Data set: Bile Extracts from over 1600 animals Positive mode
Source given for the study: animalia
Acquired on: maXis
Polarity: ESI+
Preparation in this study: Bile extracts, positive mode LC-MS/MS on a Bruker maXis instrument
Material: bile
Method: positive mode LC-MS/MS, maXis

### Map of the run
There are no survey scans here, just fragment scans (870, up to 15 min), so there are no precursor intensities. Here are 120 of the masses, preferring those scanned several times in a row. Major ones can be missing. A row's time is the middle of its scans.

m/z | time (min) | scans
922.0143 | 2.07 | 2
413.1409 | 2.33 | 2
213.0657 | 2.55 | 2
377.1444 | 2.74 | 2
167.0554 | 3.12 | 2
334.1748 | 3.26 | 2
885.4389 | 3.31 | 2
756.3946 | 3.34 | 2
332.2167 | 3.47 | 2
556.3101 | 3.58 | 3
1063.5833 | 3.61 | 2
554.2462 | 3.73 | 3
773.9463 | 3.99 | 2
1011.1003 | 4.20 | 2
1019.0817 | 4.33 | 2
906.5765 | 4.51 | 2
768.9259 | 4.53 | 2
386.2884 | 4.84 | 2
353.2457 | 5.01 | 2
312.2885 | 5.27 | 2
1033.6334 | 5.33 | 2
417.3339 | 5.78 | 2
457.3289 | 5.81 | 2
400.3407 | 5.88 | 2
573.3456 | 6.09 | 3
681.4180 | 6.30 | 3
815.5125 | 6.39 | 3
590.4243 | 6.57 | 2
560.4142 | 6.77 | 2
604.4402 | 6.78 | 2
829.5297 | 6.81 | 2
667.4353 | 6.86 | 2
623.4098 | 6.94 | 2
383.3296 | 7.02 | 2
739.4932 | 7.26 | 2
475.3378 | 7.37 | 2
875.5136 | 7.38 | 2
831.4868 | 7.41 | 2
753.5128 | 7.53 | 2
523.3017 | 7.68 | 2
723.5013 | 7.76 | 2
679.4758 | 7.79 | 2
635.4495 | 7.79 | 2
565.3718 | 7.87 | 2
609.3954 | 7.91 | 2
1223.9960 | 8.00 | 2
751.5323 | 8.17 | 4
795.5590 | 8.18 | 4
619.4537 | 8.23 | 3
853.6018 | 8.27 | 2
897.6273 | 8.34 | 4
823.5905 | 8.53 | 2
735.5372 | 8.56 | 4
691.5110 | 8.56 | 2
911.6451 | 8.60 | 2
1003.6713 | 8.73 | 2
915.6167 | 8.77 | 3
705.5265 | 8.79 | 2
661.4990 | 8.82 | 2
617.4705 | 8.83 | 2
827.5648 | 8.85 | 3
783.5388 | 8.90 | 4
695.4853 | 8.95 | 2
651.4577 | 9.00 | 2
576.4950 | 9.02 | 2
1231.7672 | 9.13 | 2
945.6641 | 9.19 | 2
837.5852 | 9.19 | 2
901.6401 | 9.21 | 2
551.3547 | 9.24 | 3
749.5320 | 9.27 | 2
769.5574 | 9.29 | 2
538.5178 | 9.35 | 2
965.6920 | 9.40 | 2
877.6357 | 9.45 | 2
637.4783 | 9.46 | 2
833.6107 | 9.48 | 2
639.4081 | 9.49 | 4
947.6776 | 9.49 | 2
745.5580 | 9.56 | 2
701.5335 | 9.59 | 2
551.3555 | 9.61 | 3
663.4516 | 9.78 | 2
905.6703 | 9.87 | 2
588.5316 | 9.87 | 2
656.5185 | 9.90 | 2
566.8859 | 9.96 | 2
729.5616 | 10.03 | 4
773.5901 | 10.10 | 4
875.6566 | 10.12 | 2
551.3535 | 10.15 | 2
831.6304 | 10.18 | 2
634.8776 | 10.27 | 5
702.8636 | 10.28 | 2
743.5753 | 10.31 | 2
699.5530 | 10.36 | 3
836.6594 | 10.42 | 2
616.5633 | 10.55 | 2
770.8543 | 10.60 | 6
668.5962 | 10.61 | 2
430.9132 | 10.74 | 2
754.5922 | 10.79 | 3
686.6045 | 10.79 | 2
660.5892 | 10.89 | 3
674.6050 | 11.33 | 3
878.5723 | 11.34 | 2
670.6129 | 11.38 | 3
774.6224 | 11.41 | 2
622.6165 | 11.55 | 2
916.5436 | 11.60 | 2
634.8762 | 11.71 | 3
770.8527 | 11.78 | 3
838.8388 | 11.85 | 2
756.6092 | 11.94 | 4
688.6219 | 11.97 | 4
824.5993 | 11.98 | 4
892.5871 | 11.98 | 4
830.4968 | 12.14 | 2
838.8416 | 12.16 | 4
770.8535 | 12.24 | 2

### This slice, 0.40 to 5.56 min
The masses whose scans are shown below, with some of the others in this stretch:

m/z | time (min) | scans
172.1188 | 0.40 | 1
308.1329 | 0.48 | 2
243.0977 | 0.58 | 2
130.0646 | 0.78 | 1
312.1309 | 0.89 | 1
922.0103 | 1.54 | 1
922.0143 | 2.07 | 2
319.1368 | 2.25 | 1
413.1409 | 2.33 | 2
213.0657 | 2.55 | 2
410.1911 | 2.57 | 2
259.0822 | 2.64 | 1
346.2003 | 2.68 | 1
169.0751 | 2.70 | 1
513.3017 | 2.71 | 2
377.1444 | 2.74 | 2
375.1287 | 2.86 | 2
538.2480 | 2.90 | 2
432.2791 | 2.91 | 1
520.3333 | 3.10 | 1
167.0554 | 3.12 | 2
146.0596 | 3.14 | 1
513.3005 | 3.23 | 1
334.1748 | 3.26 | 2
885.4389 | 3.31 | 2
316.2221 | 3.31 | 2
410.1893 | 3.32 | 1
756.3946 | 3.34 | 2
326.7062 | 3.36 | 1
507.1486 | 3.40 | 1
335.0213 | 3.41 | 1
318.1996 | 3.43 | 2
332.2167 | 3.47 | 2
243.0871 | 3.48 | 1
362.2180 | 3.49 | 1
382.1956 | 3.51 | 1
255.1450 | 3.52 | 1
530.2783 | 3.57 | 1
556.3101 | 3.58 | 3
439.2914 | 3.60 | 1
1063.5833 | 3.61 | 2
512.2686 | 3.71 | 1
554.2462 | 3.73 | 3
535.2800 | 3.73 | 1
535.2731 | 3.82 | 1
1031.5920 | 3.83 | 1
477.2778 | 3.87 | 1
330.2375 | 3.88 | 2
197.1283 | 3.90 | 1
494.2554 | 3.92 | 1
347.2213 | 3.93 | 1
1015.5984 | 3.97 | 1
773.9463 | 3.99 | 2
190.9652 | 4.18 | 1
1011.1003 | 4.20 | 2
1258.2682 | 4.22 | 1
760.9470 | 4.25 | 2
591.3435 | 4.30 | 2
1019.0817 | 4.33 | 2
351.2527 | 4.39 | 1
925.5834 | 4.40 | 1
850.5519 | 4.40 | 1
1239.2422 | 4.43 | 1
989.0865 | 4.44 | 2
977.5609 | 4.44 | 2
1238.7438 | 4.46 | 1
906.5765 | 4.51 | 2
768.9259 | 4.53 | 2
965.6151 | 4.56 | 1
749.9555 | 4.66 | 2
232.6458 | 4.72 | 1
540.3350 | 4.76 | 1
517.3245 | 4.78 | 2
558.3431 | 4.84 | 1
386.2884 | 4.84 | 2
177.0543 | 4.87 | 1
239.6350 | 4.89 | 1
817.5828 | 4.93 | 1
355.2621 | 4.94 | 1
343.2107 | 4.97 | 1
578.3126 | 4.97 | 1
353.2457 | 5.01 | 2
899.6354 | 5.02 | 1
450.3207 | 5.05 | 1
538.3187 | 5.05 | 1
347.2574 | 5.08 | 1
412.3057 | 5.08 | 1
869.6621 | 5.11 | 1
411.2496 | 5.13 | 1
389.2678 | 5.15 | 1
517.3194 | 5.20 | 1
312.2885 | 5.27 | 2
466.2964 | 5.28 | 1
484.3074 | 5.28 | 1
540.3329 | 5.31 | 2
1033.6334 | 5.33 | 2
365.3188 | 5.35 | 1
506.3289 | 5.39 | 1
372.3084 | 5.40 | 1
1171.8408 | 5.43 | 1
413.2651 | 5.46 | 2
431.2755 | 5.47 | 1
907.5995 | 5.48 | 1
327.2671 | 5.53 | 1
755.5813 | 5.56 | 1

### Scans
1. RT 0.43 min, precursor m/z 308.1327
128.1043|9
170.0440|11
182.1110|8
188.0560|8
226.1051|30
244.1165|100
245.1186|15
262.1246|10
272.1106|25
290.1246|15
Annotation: Likely formula C12H21NO8 ([M+H]+, ion C12H22NO8+). Confidence 0.95. Likely class: Carboxylic acids and derivatives.
Candidates for C12H21NO8 [M+H]+, with the chance of each:
- 0.16 CC(C)CC(NC(=O)C1OC(O)C(O)C(O)C1O)C(=O)O (in silico)
- 0.05 CC(C)CC(NC(=O)C(O)C(O)C(O)C(O)C=O)C(=O)O (in silico)
- 0.79 something else
Annotated peaks:
- 188.0560 = C7H10NO5+
- 226.1051 = C11H16NO4+
- 244.1165 = C11H18NO5+
- 272.1106 = C12H18NO6+
- 290.1246 = C12H20NO7+

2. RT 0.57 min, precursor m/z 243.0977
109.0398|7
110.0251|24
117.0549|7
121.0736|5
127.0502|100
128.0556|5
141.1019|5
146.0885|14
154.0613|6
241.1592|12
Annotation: Likely formula C10H14N2O5 ([M+H]+, ion C10H15N2O5+). Confidence 0.90.
Candidates for C10H14N2O5 [M+H]+, with the chance of each:
- 0.28 Thymidine, Cc1cn(C2CC(O)C(CO)O2)c(=O)[nH]c1=O
- 0.05 5-Methyl-3-deoxyuridine, Cc1cn(C2OC(CO)CC2O)c(=O)[nH]c1=O
- 0.04 Cc1cn(C2OC(C)C(O)C2O)c(=O)[nH]c1=O
- 0.03 Cc1cn(C2OCC(CO)C2O)c(=O)[nH]c1=O
- 0.60 something else
Annotated peaks:
- 109.0398 = C5H5N2O+
- 117.0549 = C5H9O3+
- 127.0502 = C5H7N2O2+
- 141.1019 = C7H13N2O+

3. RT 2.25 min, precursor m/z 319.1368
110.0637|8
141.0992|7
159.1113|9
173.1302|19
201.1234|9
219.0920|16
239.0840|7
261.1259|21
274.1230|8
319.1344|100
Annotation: Tentative composition C12H24NaO8+. This scan alone may not settle the call.

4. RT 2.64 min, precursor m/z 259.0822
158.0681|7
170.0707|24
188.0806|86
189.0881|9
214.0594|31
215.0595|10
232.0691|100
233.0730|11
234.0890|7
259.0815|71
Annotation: Likely formula C12H10N4O3 ([M+H]+, ion C12H11N4O3+). Confidence 0.93. Likely class: Pteridines and derivatives.
Candidates for C12H10N4O3 [M+H]+, with the chance of each:
- 0.09 8-methoxy-7-methyl-1H-benzo[g]pteridine-2,4-dione, COc1cc2nc3[nH]c(=O)[nH]c(=O)c3nc2cc1C
- 0.07 11-hydroxylumichrome, Cc1cc2nc3[nH]c(=O)[nH]c(=O)c3nc2cc1CO
- 0.84 something else
Annotated peaks:
- 170.0707 = C10H8N3+
- 188.0806 = C10H10N3O+
- 214.0594 = C11H8N3O2+
- 232.0691 = C11H10N3O3+
- 259.0815 = C12H11N4O3+ precursor

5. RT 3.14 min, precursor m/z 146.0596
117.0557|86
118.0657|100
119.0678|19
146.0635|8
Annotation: The ion is C9H8NO+. Confidence 1.00.
Annotated peaks:
- 118.0657 = C8H8N+

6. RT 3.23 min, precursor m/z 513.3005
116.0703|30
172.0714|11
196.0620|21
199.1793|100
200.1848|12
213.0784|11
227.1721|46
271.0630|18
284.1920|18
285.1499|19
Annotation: Likely formula C23H40N6O7 ([M+H]+, ion C23H41N6O7+). Confidence 0.94. Likely class: Polypeptides.
Annotated peaks:
- 116.0703 = C5H10NO2+
- 172.0714 = C6H10N3O3+
- 199.1793 = C11H23N2O+
- 284.1920 = C9H26N5O5+
- 285.1499 = C7H21N6O6+

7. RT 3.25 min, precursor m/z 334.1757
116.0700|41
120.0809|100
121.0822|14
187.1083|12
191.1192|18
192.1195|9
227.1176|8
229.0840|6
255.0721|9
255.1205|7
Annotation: Tentative composition C17H24N3O4+. Confidence 0.59.
Candidates for C17H23N3O4 [M+H]+, with the chance of each:
- 0.23 Ala-Phe-Pro, CC(N)C(=O)NC(Cc1ccccc1)C(=O)N1CCCC1C(=O)O
- 0.12 Phe-Ala-Pro, CC(NC(=O)C(N)Cc1ccccc1)C(=O)N1CCCC1C(=O)O
- 0.65 something else
Annotated peaks:
- 116.0700 = C5H10NO2+
- 120.0809 = C8H10N+
- 187.1083 = C8H15N2O3+
- 227.1176 = C14H15N2O+
- 229.0840 = C14H13O3+

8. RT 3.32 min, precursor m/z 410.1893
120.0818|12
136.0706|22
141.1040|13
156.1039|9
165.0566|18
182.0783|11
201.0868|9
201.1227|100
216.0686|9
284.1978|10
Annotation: Tentative composition C19H28N3O7+. Confidence 0.56.
Candidates for C19H27N3O7 [M+H]+, with the chance of each:
- 0.07 Asp-Leu-Tyr, CC(C)CC(NC(=O)C(N)CC(=O)O)C(=O)NC(Cc1ccc(O)cc1)C(=O)O
- 0.05 Asp-Ile-Tyr, CCC(C)C(NC(=O)C(N)CC(=O)O)C(=O)NC(Cc1ccc(O)cc1)C(=O)O
- 0.03 Leu-Asp-Tyr, CC(C)CC(N)C(=O)NC(CC(=O)O)C(=O)NC(Cc1ccc(O)cc1)C(=O)O
- 0.85 something else
Annotated peaks:
- 136.0706 = C3H10N3O3+
- 201.0868 = C8H13N2O4+
- 201.1227 = C9H17N2O3+

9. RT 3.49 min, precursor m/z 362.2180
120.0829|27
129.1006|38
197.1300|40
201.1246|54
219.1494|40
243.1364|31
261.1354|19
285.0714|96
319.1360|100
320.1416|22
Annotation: No formula scored well. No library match.

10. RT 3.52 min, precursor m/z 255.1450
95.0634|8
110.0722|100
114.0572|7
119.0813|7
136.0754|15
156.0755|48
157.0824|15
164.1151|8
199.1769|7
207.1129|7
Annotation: Formula candidates: C11H19N4O3+, score 0.23. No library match.

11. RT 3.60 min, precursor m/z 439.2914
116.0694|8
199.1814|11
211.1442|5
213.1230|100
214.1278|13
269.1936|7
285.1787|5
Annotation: Likely formula C22H38N4O5 ([M+H]+, ion C22H39N4O5+). Confidence 0.94. Likely class: Polypeptides.
Candidates for C22H38N4O5 [M+H]+, with the chance of each:
- 0.15 CCC(C)C(N)C(=O)NC(CC(C)C)C(=O)N1CCCC1C(=O)N1CCCC1C(=O)O
- 0.06 CCC(C)C(NC(=O)C(N)CC(C)C)C(=O)N1CCCC1C(=O)N1CCCC1C(=O)O (in silico)
- 0.05 CC(C)CC(N)C(=O)NC(CC(C)C)C(=O)N1CCCC1C(=O)N1CCCC1C(=O)O (in silico)
- 0.04 CCC(C)C(N)C(=O)NC(C(=O)N1CCCC1C(=O)N1CCCC1C(=O)O)C(C)CC (in silico)
- 0.70 something else
Annotated peaks:
- 116.0694 = C5H10NO2+
- 199.1814 = C11H23N2O+
- 211.1442 = C11H19N2O2+
- 213.1230 = C10H17N2O3+
- 269.1936 = C13H25N4O2+
- 285.1787 = C14H25N2O4+

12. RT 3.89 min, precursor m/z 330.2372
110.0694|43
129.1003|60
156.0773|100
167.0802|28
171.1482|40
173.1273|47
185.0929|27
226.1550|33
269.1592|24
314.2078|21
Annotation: Formula candidates: C16H32N3O4+, score 0.24. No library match.

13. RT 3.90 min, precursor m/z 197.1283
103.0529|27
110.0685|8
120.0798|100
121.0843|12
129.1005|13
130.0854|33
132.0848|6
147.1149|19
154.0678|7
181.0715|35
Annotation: Tentative composition C10H17N2O2+. Confidence 0.61.
Annotated peaks:
- 103.0529 = C8H7+
- 120.0798 = C8H10N+
- 129.1005 = C6H13N2O+
- 130.0854 = C6H12NO2+

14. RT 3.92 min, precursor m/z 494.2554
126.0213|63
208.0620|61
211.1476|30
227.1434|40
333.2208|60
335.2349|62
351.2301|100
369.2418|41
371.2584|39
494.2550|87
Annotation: The ion is C26H40NO6S+. Confidence 0.95. Likely class: Steroids and steroid derivatives.
Annotated peaks:
- 126.0213 = C2H8NO3S+
- 208.0620 = C7H14NO4S+
- 211.1476 = C16H19+
- 335.2349 = C24H31O+
- 494.2550 = C26H40NO6S+ precursor

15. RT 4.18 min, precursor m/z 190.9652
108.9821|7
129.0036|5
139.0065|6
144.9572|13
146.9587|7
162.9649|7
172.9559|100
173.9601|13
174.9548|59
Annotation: Likely formula C7H4Cl2O2 ([M+H]+, ion C7H5Cl2O2+). Confidence 0.96. Likely class: Benzene and substituted derivatives.
Candidates for C7H4Cl2O2 [M+H]+, with the chance of each:
- 0.45 2,4-Dichlorobenzoic acid, O=C(O)c1ccc(Cl)cc1Cl
- 0.05 2,6-dichlorobenzoic acid, O=C(O)c1c(Cl)cccc1Cl
- 0.05 2,5-dichlorobenzoic acid, O=C(O)c1cc(Cl)ccc1Cl
- 0.45 something else
Annotated peaks:
- 172.9559 = C7H3Cl2O+

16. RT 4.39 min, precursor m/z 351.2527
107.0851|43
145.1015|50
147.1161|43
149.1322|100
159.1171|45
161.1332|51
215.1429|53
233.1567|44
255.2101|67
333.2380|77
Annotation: Likely formula C21H34O4 ([M+H]+, ion C21H35O4+). Confidence 0.81.
Candidates for C21H34O4 [M+H]+, with the chance of each:
- 0.23 Tetrahydrocorticosterone, CC12CC(O)C3C(CCC4CC(O)CCC43C)C1CCC2C(=O)CO
- 0.13 Pregnanetriolone, CC(O)C1(O)CCC2C3CCC4CC(O)CCC4(C)C3C(=O)CC21C
- 0.04 3,16,17-trihydroxy-17-acetyl-androstane, CC(=O)C1(O)C(O)CC2C3CCC4CC(O)CCC4(C)C3CCC21C
- 0.03 Tetrahydrodeoxycortisol, CC12CCC(O)CC1CCC1C2CCC2(C)C1CCC2(O)C(=O)CO
- 0.57 something else
Annotated peaks:
- 107.0851 = C8H11+
- 145.1015 = C11H13+
- 147.1161 = C11H15+
- 149.1322 = C11H17+
- 159.1171 = C12H15+
- 161.1332 = C12H17+
- 255.2101 = C19H27+
- 333.2380 = C21H33O3+

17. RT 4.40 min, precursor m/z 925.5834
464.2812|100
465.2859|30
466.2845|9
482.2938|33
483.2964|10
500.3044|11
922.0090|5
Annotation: Tentative composition C50H82N2NaO12+. This ion alone may not settle the call. Confidence 0.60.
Annotated peaks:
- 482.2938 = C22H44NO10+
- 500.3044 = C22H46NO11+

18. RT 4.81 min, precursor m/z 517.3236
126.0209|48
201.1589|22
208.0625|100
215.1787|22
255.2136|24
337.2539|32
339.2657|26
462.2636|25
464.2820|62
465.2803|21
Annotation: No formula scored well. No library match.

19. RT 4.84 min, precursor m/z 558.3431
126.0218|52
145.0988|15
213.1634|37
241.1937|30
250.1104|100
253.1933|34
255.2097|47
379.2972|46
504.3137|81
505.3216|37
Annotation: Tentatively CC(CCCC(C)C1CCC2C3C(O)CC4CC(O)CCC4(C)C3CC(O)C12C)C(=O)NCCS(=O)(=O)O or a related isomer (C29H51NO7S, [M+H]+). Confidence 0.51. Likely class: Steroids and steroid derivatives.
Candidates for C29H51NO7S [M+H]+, with the chance of each:
- 0.27 CC(CCCC(C)C1CCC2C3C(O)CC4CC(O)CCC4(C)C3CC(O)C12C)C(=O)NCCS(=O)(=O)O
- 0.06 CC(CCCC(C)C1C(O)CC2C3C(O)CC4CC(O)CCC4(C)C3CCC21C)C(=O)NCCS(=O)(=O)O (in silico)
- 0.05 CC(CCCC(C)C1CCC2C3C(O)CC4CC(O)CC(O)C4(C)C3CCC12C)C(=O)NCCS(=O)(=O)O
- 0.62 something else
Annotated peaks:
- 126.0218 = C2H8NO3S+
- 213.1634 = C16H21+
- 241.1937 = C18H25+
- 250.1104 = C10H20NO4S+
- 253.1933 = C19H25+
- 255.2097 = C19H27+
- 379.2972 = C27H39O+
- 504.3137 = C29H46NO4S+

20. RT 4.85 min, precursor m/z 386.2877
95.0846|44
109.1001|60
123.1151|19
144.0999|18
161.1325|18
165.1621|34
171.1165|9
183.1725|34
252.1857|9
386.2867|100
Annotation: Tentatively the lipid CAR 14:1;O (C21H39NO5, [M+H]+). Confidence 0.53.
Annotated peaks:
- 95.0846 = C7H11+
- 109.1001 = C8H13+
- 123.1151 = C9H15+
- 144.0999 = C7H14NO2+
- 161.1325 = C12H17+
- 165.1621 = C12H21+
- 171.1165 = C13H15+
- 183.1725 = C12H23O+
- 386.2867 = C21H40NO5+ precursor

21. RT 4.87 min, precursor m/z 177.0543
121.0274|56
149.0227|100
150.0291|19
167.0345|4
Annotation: The ion is C10H9O3+. Confidence 0.99. Likely class: Benzene and substituted derivatives.
Annotated peaks:
- 121.0274 = C7H5O2+
- 149.0227 = C8H5O3+

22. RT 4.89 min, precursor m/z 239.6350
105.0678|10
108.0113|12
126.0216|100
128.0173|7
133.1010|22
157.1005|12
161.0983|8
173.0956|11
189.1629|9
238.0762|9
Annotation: No formula scored well. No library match.

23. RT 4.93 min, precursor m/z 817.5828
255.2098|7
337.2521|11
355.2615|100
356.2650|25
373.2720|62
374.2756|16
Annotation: The ion is C48H81O10+. Confidence 1.00. Likely class: Steroids and steroid derivatives.
Annotated peaks:
- 255.2098 = C19H27+
- 337.2521 = C24H33O+
- 355.2615 = C24H35O2+
- 373.2720 = C24H37O3+

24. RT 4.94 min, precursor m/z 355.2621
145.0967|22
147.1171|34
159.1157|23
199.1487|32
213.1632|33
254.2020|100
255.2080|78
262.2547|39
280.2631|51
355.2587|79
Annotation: Likely formula C24H38O4 ([M+H-2H2O]+, ion C24H35O2+). Confidence 0.91. Likely class: Steroids and steroid derivatives.
Candidates for C24H38O4 [M+H-2H2O]+, with the chance of each:
- 0.13 CC(CCC(=O)O)C1C=CC2C3C(O)CC4CC(O)CCC4(C)C3CCC12C (in silico)
- 0.06 Apocholic acid, CC(CCC(=O)O)C1CCC2=C3CCC4CC(O)CCC4(C)C3CC(O)C21C
- 0.03 7alpha,12alpha-Dihydroxy-5beta-chol-3-en-24-oic Acid, CC(CCC(=O)O)C1CCC2C3C(O)CC4C=CCCC4(C)C3CC(O)C12C
- 0.03 CC(CCC(=O)O)C1C2CCC3C4C(O)CC5CC(O)CCC5(C)C4CCC321
- 0.75 something else
Annotated peaks:
- 147.1171 = C11H15+
- 159.1157 = C12H15+
- 199.1487 = C15H19+
- 213.1632 = C16H21+
- 255.2080 = C19H27+
- 355.2587 = C24H35O2+ precursor

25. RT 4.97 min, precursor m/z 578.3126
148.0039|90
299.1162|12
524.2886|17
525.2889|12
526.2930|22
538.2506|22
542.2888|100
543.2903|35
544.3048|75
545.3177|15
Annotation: Tentative composition C29H49NNaO7S+. Confidence 0.82. Likely class: Steroids and steroid derivatives.
Annotated peaks:
- 148.0039 = C2H7NNaO3S+
- 299.1162 = C11H23O7S+
- 525.2889 = C28H45O7S+

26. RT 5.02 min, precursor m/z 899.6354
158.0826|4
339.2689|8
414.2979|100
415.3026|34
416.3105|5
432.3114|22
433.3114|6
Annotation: The ion is C52H87N2O10+. Confidence 1.00. Likely class: Steroids and steroid derivatives.
Annotated peaks:
- 339.2689 = C24H35O+
- 414.2979 = C26H40NO3+

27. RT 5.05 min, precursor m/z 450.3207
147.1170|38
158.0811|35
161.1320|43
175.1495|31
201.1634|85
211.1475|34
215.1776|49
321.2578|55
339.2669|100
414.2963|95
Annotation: Level 3: C26H43NO5 | [M+H]+ | Glycoursodeoxycholic acid or isomer | CC(CCC(=O)NCC(=O)O)C1CCC2C3C(O)CC4CC(O)CCC4(C)C3CCC12C The isomer glycodeoxycholic acid (CC(CCC(=O)NCC(=O)O)C1CCC2C3CCC4CC(O)CCC4(C)C3CC(O)C12C) fits about as well. Class: Steroids and steroid derivatives.
Annotated peaks:
- 147.1170 = C11H15+
- 158.0811 = C7H12NO3+
- 161.1320 = C12H17+
- 201.1634 = C15H21+
- 211.1475 = C16H19+
- 215.1776 = C16H23+
- 321.2578 = C24H33+
- 339.2669 = C24H35O+
- 414.2963 = C26H40NO3+

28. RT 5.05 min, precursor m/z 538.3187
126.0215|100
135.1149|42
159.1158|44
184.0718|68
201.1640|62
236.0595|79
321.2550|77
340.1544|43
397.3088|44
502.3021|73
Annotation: Formula candidates: C29H48NO6S+, score 0.42. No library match.

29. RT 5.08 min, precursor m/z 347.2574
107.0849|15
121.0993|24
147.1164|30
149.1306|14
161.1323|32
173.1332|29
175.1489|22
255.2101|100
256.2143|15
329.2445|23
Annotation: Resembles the [M+H-2H2O]+ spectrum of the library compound (CC(C(O)CC(=O)O)C1CCC2C3C(O)CC4CC(O)CCC4(C)C3CCC12C, m/z 373.2737); the precursor differs by -C2H2. Ion formula C22H35O3+. The link is tentative.
Annotated peaks:
- 107.0849 = C8H11+
- 121.0993 = C9H13+
- 147.1164 = C11H15+
- 149.1306 = C11H17+
- 161.1323 = C12H17+
- 173.1332 = C13H17+
- 175.1489 = C13H19+
- 255.2101 = C19H27+
- 329.2445 = C22H33O2+

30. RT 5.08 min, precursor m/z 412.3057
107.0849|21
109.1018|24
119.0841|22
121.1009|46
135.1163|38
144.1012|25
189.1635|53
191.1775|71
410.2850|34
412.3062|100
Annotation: Tentative composition C23H42NO5+. Confidence 0.77.
Annotated peaks:
- 107.0849 = C8H11+
- 109.1018 = C8H13+
- 119.0841 = C9H11+
- 121.1009 = C9H13+
- 135.1163 = C10H15+
- 144.1012 = C7H14NO2+
- 189.1635 = C14H21+
- 191.1775 = C14H23+
- 412.3062 = C23H42NO5+ precursor

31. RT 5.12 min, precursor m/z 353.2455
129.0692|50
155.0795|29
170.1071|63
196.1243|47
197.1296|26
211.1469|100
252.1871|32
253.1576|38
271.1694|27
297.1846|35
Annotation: The ion is C24H33O2+. Confidence 0.91.
Annotated peaks:
- 129.0692 = C10H9+
- 197.1296 = C15H17+
- 211.1469 = C16H19+
- 253.1576 = C18H21O+
- 271.1694 = C18H23O2+
- 297.1846 = C20H25O2+

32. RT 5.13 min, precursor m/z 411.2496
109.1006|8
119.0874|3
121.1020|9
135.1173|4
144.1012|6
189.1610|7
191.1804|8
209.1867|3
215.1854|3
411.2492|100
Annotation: Tentative composition C24H36NaO4+. This ion alone may not settle the call. Confidence 0.88.
Annotated peaks:
- 109.1006 = C8H13+
- 121.1020 = C9H13+
- 135.1173 = C10H15+
- 191.1804 = C14H23+
- 209.1867 = C12H26NaO+
- 411.2492 = C24H36NaO4+ precursor

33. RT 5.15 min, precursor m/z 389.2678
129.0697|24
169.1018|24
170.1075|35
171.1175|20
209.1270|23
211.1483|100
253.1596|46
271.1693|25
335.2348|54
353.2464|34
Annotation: The ion is C24H37O4+. Confidence 1.00. Likely class: Steroids and steroid derivatives.
Candidates, with the chance of each:
- 0.06 3alpha,12alpha-Dihydroxy-5beta-chola-7,14-dien-24-oic Acid, CC(CCC(=O)O)C1CC=C2C3=CCC4CC(O)CCC4(C)C3CC(O)C21C as [M+H]+
- 0.05 7-Ketodeoxycholic acid, CC(CCC(=O)O)C1CCC2C3C(=O)CC4CC(O)CCC4(C)C3CC(O)C12C as [M+H-H2O]+
- 0.89 something else
Annotated peaks:
- 129.0697 = C10H9+
- 169.1018 = C13H13+
- 171.1175 = C13H15+
- 211.1483 = C16H19+
- 271.1693 = C18H23O2+
- 335.2348 = C24H31O+
- 353.2464 = C24H33O2+

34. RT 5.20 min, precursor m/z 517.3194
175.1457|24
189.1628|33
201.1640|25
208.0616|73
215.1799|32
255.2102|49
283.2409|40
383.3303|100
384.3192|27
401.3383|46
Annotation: Likely formula C27H48O7S ([M+H]+, ion C27H49O7S+). Confidence 0.91. Likely class: Steroids and steroid derivatives.
Annotated peaks:
- 175.1457 = C13H19+
- 189.1628 = C14H21+
- 201.1640 = C15H21+
- 255.2102 = C19H27+
- 283.2409 = C21H31+
- 383.3303 = C24H47OS+

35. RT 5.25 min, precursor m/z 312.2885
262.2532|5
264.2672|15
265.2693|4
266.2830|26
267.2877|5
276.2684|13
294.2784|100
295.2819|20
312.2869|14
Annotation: Likely formula C19H37NO2 ([M+H]+, ion C19H38NO2+). Confidence 0.70.
Annotated peaks:
- 262.2532 = C18H32N+
- 264.2672 = C18H34N+
- 266.2830 = C18H36N+
- 276.2684 = C19H34N+
- 294.2784 = C19H36NO+
- 312.2869 = C19H38NO2+ precursor

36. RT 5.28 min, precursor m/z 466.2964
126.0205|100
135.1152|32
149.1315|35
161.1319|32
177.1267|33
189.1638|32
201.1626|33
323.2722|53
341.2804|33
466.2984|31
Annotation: The ion is C26H44NO4S+. Confidence 1.00. Likely class: Steroids and steroid derivatives.
Annotated peaks:
- 126.0205 = C2H8NO3S+
- 135.1152 = C10H15+
- 149.1315 = C11H17+
- 161.1319 = C12H17+
- 177.1267 = C12H17O+
- 189.1638 = C14H21+
- 201.1626 = C15H21+
- 341.2804 = C24H37O+
- 466.2984 = C26H44NO4S+ precursor

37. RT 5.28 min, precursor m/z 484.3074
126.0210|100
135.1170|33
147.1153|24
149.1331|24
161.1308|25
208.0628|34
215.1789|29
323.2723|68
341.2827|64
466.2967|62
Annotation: Level 2: Taurolithocholic acid | C26H45NO5S | [M+H]+ | CC(CCC(=O)NCCS(=O)(=O)O)C1CCC2C3CCC4CC(O)CCC4(C)C3CCC12C The isomer CC(CCC(=O)NCCS(=O)(=O)O)C1CCC2C3CCC4CCCCC4(C)C3CC(O)C12C fits about as well. Compound class: Lipids and lipid-like molecules / Steroids and steroid derivatives.
Annotated peaks:
- 126.0210 = C2H8NO3S+
- 135.1170 = C10H15+
- 147.1153 = C11H15+
- 149.1331 = C11H17+
- 161.1308 = C12H17+
- 208.0628 = C7H14NO4S+
- 215.1789 = C16H23+
- 466.2967 = C26H44NO4S+

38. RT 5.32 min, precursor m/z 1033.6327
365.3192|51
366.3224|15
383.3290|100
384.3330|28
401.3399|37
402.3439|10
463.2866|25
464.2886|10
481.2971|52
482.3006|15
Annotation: Tentative composition C54H97O14S2+. Confidence 0.57.

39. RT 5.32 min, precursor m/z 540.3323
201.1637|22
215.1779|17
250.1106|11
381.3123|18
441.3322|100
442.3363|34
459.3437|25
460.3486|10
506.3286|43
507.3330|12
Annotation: Tentative composition C29H50NO6S+. Confidence 0.90. Likely class: Steroids and steroid derivatives. This scan alone may not settle the call.
Annotated peaks:
- 201.1637 = C15H21+
- 215.1779 = C16H23+
- 250.1106 = C10H20NO4S+
- 381.3123 = C27H41O+
- 441.3322 = C29H45O3+
- 459.3437 = C29H47O4+

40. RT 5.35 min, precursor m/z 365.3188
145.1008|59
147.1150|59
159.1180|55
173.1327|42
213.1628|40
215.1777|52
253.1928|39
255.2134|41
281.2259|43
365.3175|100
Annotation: Tentative composition C27H41+. Confidence 0.88. Likely class: Steroids and steroid derivatives.
Candidates for C27H44O2 [M+H-2H2O]+, with the chance of each:
- 0.11 CC(C)=CCCC(C)C1CCC2C3CC=C4CC(O)CCC4(C)C3CC(O)C12C
- 0.03 CC(C)=CCCC(C)C1CCC2=C3C(O)CC4CC(O)CCC4(C)C3CCC21C (in silico)
- 0.86 something else
Annotated peaks:
- 145.1008 = C11H13+
- 147.1150 = C11H15+
- 173.1327 = C13H17+
- 213.1628 = C16H21+
- 215.1777 = C16H23+
- 253.1928 = C19H25+
- 281.2259 = C21H29+
- 365.3175 = C27H41+ precursor

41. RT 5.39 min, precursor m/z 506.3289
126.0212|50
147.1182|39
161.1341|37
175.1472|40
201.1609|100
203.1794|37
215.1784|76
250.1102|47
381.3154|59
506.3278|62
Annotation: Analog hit: Taurodeoxycholic acid | CC(CCC(=O)NCCS(=O)(=O)O)C1CCC2C3CCC4CC(O)CCC4(C)C3CC(O)C12C | [M+H-2H2O]+ | delta +42.0470 | +C3H6. Ion formula C29H48NO4S+. The scaffold is a hypothesis.
Annotated peaks:
- 126.0212 = C2H8NO3S+
- 147.1182 = C8H19S+
- 161.1341 = C9H21S+
- 175.1472 = C13H19+
- 201.1609 = C15H21+
- 203.1794 = C15H23+
- 215.1784 = C16H23+
- 250.1102 = C10H20NO4S+
- 506.3278 = C29H48NO4S+ precursor

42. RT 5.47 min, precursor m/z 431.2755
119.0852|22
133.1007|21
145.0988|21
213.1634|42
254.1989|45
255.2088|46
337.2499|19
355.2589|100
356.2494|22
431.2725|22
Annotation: Tentative composition C24H40NaO5+. Confidence 0.54.
Annotated peaks:
- 119.0852 = C9H11+
- 133.1007 = C10H13+
- 213.1634 = C16H21+
- 431.2725 = C24H40NaO5+ precursor

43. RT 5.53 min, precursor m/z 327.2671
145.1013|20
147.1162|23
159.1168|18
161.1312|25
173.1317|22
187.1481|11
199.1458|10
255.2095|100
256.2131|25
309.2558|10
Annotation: The ion is C23H35O+. Confidence 1.00. Likely class: Steroids and steroid derivatives.
Annotated peaks:
- 145.1013 = C11H13+
- 147.1162 = C11H15+
- 159.1168 = C12H15+
- 161.1312 = C12H17+
- 173.1317 = C13H17+
- 187.1481 = C14H19+
- 199.1458 = C15H19+
- 255.2095 = C19H27+
- 309.2558 = C23H33+

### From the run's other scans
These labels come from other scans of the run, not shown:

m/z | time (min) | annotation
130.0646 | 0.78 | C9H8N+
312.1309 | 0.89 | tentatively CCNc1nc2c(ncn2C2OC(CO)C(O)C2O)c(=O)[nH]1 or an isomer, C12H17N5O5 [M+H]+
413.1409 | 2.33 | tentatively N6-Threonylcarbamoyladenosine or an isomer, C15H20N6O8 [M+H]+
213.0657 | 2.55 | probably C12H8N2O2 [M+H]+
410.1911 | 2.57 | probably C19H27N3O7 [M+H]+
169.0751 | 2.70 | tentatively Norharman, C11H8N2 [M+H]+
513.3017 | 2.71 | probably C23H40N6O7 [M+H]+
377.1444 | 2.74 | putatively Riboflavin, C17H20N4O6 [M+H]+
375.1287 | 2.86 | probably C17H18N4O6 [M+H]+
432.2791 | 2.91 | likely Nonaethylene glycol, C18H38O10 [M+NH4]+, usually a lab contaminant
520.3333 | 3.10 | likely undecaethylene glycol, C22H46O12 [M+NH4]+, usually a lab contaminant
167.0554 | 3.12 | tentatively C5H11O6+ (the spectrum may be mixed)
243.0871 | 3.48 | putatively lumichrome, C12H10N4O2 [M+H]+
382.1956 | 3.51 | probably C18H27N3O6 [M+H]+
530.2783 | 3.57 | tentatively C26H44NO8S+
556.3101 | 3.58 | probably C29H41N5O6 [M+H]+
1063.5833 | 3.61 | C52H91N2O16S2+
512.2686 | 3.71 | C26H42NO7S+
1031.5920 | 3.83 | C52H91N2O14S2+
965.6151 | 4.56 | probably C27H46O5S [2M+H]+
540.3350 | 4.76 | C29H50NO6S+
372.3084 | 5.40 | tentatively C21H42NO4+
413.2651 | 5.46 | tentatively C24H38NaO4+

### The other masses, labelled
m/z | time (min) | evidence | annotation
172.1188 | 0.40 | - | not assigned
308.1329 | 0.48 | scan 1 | probably C12H21NO8 [M+H]+
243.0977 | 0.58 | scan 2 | probably C10H14N2O5 [M+H]+
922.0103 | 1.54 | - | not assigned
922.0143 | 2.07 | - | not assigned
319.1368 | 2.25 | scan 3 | tentatively C12H24NaO8+
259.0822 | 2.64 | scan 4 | probably C12H10N4O3 [M+H]+
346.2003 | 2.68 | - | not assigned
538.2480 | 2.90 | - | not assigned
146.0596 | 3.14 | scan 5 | C9H8NO+
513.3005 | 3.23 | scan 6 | probably C23H40N6O7 [M+H]+
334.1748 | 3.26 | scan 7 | tentatively C17H24N3O4+
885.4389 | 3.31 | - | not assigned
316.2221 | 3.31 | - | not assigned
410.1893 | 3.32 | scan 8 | tentatively C19H28N3O7+
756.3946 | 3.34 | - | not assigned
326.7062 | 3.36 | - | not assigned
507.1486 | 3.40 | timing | probably [2M+Na]+ of the molecule that gives 243.0871 (putatively lumichrome)
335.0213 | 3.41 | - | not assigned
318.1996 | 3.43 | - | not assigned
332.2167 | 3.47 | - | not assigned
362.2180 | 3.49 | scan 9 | not assigned
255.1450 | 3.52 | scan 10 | not assigned
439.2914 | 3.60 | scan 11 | probably C22H38N4O5 [M+H]+
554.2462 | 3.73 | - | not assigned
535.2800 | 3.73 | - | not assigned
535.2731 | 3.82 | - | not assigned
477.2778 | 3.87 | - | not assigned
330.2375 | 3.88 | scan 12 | not assigned
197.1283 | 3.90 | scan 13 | tentatively C10H17N2O2+
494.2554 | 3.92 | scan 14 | C26H40NO6S+
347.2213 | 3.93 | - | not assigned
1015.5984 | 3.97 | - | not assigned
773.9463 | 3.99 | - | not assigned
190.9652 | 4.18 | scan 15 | probably C7H4Cl2O2 [M+H]+
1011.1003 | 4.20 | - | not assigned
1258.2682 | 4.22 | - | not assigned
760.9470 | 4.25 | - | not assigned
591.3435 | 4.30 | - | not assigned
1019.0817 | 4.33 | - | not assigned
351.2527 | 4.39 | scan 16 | probably C21H34O4 [M+H]+
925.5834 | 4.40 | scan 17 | tentatively C50H82N2NaO12+
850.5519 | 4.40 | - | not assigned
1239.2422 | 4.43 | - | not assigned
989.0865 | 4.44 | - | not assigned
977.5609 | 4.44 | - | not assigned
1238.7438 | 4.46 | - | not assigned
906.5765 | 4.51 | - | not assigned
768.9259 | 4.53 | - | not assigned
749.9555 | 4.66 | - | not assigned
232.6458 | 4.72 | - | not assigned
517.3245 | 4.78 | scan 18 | not assigned
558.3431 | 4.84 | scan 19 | tentatively CC(CCCC(C)C1CCC2C3C(O)CC4CC(O)CCC4(C)C3CC(O)C12C)C(=O)NCCS(=O)(=O)O or an isomer, C29H51NO7S [M+H]+
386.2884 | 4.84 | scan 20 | tentatively CAR 14:1;O, C21H39NO5 [M+H]+
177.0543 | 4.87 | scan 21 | C10H9O3+
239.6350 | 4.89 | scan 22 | not assigned
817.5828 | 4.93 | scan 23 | C48H81O10+
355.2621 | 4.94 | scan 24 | probably C24H38O4 [M+H-2H2O]+
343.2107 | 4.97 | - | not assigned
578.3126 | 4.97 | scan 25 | tentatively C29H49NNaO7S+
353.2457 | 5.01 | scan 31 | C24H33O2+
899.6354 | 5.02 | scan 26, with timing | probably [2M+H]+ of the molecule that gives 450.3207 (tentatively Glycoursodeoxycholic acid or an isomer)
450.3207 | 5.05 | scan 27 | tentatively Glycoursodeoxycholic acid or an isomer, C26H43NO5 [M+H]+
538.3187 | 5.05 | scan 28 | not assigned
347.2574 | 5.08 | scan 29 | C22H35O3+
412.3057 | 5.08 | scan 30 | tentatively C23H42NO5+
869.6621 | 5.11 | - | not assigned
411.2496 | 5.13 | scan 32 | tentatively C24H36NaO4+
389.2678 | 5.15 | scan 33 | C24H37O4+
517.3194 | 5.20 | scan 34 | probably C27H48O7S [M+H]+
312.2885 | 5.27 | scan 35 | probably C19H37NO2 [M+H]+
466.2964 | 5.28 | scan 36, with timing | probably [M+H-H2O]+ of the molecule that gives 484.3074 (putatively Taurolithocholic acid or an isomer)
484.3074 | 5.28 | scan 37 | putatively Taurolithocholic acid or an isomer, C26H45NO5S [M+H]+
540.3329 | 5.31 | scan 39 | tentatively C29H50NO6S+
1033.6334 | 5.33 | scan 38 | tentatively C54H97O14S2+
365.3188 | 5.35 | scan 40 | tentatively C27H41+
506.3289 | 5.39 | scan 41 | C29H48NO4S+
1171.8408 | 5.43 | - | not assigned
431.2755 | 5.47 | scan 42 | tentatively C24H40NaO5+
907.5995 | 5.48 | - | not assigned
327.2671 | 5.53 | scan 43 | C23H35O+
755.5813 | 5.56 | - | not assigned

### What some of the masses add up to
- At 3.48 min, 2 masses probably come from one molecule, putatively lumichrome (C12H10N4O2): 243.0871 [M+H]+ and 507.1486 [2M+Na]+.
- At 5.05 min, 2 masses probably come from one molecule, tentatively Glycoursodeoxycholic acid or an isomer (C26H43NO5): 450.3207 [M+H]+ and 899.6354 [2M+H]+.
- At 5.28 min, 2 masses probably come from one molecule, putatively Taurolithocholic acid or an isomer (C26H45NO5S): 484.3074 [M+H]+ and 466.2964 [M+H-H2O]+.